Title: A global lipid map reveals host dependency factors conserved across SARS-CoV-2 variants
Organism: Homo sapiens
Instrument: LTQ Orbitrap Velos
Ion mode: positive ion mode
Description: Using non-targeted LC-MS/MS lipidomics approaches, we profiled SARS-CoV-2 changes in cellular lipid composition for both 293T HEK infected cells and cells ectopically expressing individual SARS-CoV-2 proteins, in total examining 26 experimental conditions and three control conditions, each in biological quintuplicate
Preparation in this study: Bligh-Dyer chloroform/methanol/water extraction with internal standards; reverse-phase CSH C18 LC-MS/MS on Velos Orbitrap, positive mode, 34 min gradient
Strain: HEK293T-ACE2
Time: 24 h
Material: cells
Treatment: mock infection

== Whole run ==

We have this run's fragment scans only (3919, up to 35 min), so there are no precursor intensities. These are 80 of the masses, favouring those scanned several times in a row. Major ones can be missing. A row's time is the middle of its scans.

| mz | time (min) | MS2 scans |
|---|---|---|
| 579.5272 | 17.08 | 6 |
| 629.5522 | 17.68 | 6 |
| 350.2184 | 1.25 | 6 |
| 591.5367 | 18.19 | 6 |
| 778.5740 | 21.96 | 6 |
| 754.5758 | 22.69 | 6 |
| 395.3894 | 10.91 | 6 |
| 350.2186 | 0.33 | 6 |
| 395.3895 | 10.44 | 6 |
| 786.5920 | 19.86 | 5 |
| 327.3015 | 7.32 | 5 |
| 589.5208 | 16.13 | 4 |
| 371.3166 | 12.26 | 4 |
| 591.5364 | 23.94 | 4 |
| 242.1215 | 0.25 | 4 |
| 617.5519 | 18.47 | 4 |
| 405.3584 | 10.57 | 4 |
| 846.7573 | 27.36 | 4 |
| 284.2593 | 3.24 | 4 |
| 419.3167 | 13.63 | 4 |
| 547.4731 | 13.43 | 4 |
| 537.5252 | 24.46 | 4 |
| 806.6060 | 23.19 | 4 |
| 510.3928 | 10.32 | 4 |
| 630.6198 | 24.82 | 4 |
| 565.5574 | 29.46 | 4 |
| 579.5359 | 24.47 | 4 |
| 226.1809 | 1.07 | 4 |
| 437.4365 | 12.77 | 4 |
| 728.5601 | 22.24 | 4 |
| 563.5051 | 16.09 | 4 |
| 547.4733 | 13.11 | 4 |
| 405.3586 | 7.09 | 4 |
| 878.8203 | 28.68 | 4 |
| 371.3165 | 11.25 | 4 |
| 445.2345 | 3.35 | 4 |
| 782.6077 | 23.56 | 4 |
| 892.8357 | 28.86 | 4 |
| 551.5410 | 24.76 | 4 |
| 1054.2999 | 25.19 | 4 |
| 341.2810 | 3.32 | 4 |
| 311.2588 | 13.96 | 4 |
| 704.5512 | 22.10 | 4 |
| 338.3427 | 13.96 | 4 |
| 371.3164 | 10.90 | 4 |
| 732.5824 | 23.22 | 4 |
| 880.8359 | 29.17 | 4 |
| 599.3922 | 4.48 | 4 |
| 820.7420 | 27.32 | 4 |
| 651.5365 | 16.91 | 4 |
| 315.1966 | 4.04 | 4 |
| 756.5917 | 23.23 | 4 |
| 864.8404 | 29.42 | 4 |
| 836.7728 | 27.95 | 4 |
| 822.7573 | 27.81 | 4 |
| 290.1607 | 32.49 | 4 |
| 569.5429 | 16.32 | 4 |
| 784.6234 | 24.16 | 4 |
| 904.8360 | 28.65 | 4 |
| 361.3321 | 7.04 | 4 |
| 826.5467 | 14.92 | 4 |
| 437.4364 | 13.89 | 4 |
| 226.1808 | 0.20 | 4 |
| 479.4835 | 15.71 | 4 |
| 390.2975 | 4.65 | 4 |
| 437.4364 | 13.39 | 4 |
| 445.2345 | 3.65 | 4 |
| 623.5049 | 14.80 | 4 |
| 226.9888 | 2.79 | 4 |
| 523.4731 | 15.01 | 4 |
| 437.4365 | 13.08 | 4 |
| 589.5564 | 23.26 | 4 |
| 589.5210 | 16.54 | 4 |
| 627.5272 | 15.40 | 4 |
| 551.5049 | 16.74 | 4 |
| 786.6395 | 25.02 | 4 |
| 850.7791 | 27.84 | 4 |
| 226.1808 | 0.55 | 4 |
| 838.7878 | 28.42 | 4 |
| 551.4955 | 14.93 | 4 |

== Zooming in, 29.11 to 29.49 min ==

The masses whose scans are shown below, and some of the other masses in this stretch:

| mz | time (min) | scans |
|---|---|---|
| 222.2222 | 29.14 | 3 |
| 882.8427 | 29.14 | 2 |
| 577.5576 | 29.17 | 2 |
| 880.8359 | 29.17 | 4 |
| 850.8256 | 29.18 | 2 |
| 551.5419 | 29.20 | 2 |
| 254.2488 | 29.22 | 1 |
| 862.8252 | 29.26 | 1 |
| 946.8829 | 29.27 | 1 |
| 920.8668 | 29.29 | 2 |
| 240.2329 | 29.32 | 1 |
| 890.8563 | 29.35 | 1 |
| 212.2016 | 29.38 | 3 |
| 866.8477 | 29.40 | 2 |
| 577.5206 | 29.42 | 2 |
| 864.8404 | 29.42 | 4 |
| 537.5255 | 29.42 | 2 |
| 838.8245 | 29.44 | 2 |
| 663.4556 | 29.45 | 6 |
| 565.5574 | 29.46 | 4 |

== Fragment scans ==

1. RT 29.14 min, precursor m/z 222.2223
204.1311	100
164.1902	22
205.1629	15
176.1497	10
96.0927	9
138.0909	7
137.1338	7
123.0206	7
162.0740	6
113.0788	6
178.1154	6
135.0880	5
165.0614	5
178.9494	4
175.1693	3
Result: Tentative composition C15H28N+. A better scan would help confirm this. Some main peaks are unassigned, so the spectrum may be mixed.

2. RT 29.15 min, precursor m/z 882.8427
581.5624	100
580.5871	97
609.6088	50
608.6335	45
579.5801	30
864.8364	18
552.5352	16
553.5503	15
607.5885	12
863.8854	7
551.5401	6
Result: Tentative composition C55H110NO6+. The selected precursor is its M+2 isotope peak.

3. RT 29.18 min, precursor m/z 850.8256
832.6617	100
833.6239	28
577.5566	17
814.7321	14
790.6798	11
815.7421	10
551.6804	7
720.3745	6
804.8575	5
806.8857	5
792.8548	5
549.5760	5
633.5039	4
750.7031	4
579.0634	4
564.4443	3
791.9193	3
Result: Tentative composition C54H108NO5+.

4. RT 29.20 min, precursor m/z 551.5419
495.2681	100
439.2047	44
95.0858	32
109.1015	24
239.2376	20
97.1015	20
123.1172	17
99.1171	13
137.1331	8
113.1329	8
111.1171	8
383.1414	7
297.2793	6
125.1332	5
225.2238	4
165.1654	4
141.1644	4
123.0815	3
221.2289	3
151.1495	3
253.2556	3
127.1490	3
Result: Low-mass fragments fit 137.1331 C10H17+, 125.1332 C9H17+, 123.1172 C9H15+, 113.1329 C8H17+, 111.1171 C8H15+, 109.1015 C8H13+, 99.1171 C7H15+, 97.1015 C7H13+, 95.0858 C7H11+. Formula: undetermined. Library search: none.

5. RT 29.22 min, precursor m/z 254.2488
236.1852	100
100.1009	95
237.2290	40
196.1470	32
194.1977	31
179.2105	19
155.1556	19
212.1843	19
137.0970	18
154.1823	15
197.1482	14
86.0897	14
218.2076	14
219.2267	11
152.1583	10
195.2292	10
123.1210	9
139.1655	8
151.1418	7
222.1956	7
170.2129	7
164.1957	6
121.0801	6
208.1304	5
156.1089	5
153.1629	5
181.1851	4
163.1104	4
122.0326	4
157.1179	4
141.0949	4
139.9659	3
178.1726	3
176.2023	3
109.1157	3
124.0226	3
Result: Formula: undetermined. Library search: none.

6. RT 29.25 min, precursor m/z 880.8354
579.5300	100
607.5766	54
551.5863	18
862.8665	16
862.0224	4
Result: Composition C55H110NO6+; not identified further.

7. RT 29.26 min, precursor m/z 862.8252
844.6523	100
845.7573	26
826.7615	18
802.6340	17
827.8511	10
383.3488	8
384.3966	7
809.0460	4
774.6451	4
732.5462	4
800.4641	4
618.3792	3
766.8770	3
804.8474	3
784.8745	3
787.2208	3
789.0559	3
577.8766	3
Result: Tentative composition C55H108NO5+. A better scan would help confirm this. Some main peaks are unassigned, so the spectrum may be mixed.

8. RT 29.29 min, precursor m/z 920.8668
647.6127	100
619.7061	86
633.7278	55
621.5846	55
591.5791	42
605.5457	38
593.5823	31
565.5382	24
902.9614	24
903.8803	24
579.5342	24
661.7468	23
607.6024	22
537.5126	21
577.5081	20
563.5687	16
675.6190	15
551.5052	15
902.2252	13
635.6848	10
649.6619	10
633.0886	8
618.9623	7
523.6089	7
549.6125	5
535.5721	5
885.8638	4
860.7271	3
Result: Composition C58H114NO6+; not identified further.

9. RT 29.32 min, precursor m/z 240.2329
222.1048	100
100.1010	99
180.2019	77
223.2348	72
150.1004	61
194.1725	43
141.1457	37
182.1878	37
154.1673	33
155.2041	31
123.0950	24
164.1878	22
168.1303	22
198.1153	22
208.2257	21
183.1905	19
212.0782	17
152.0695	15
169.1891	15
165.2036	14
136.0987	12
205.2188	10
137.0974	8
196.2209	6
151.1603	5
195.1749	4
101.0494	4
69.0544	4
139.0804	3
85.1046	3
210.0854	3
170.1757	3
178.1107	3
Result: Tentative composition C15H30NO+. Some main peaks are unassigned, so the spectrum may be mixed.

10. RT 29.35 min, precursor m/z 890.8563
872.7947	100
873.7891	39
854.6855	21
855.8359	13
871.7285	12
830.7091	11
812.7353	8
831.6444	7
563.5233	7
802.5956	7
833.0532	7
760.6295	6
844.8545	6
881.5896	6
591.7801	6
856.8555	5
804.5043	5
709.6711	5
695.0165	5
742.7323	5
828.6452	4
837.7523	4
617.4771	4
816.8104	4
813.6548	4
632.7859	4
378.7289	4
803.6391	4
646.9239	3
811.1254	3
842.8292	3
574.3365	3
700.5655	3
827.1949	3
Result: Tentative composition C57H112NO5+. Some main peaks are unassigned, so the spectrum may be mixed.

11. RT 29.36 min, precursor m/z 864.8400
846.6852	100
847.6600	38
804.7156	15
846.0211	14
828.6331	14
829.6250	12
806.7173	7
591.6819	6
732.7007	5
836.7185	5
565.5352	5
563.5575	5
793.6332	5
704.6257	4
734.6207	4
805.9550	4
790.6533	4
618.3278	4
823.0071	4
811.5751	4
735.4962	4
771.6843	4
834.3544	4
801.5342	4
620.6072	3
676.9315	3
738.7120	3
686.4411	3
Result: Tentative composition C55H110NO5+. A better scan would help confirm this.

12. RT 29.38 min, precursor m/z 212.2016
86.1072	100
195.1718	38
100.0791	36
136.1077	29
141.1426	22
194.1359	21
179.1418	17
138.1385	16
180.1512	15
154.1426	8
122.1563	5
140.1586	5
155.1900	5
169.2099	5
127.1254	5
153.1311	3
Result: Tentative composition C13H26NO+. Some main peaks are unassigned, so the spectrum may be mixed.

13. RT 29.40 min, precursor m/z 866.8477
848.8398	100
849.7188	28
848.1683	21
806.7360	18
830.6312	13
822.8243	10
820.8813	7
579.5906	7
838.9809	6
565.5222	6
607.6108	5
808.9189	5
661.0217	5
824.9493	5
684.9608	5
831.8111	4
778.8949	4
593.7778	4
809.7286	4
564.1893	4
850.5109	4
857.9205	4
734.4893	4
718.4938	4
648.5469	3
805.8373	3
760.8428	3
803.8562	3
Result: Tentative composition C55H110NO5+. The selected precursor is its M+2 isotope peak.

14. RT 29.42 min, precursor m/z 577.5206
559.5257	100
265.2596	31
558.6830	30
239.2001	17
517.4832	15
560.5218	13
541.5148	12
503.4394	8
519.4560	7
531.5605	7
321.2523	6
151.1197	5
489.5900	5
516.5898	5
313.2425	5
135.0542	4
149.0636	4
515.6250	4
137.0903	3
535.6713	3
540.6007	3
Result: Composition C37H69O4+; not identified further. A better scan would help confirm this. Some main peaks are unassigned, so the spectrum may be mixed.

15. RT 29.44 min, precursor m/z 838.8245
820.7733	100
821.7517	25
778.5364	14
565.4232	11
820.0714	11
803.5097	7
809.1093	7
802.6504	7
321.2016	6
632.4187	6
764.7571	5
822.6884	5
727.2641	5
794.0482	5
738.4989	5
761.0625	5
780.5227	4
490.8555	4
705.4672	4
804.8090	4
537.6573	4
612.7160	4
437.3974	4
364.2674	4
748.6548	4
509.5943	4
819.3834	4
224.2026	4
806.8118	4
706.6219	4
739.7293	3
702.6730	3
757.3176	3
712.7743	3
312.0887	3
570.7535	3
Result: Tentative composition C53H108NO5+. A better scan would help confirm this.

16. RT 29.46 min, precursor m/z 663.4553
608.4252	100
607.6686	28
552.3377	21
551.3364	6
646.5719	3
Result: Composition C42H64O4P+; not identified further. A better scan would help confirm this.

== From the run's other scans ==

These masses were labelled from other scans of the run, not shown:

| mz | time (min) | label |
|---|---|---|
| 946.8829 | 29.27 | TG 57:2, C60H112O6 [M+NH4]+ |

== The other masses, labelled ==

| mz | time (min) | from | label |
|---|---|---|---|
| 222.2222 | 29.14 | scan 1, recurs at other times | tentatively C15H28N+ (the spectrum may be mixed) (perhaps background, or a peak's tail) |
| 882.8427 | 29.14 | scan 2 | perhaps an isotope peak of C55H110NO6+ |
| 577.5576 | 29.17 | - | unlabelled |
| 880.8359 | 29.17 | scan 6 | probably C55H110NO6+ |
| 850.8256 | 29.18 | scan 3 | tentatively C54H108NO5+ |
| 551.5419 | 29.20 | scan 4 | unlabelled |
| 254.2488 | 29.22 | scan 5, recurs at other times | unlabelled (perhaps background, or a peak's tail) |
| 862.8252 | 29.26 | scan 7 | tentatively C55H108NO5+ (the spectrum may be mixed) |
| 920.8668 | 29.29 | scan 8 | probably C58H114NO6+ |
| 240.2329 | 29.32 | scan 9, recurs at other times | tentatively C15H30NO+ (the spectrum may be mixed) (perhaps background, or a peak's tail) |
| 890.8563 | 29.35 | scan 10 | tentatively C57H112NO5+ (the spectrum may be mixed) |
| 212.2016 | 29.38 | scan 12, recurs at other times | tentatively C13H26NO+ (the spectrum may be mixed) (perhaps background, or a peak's tail) |
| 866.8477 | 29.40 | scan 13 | perhaps an isotope peak of C55H110NO5+ |
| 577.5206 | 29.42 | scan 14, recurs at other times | probably C37H69O4+ (the spectrum may be mixed) (perhaps background, or a peak's tail) |
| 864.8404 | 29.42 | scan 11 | tentatively C55H110NO5+ |
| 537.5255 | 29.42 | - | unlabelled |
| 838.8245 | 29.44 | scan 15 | tentatively C53H108NO5+ |
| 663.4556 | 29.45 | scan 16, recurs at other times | probably C42H64O4P+ (perhaps background, or a peak's tail) |
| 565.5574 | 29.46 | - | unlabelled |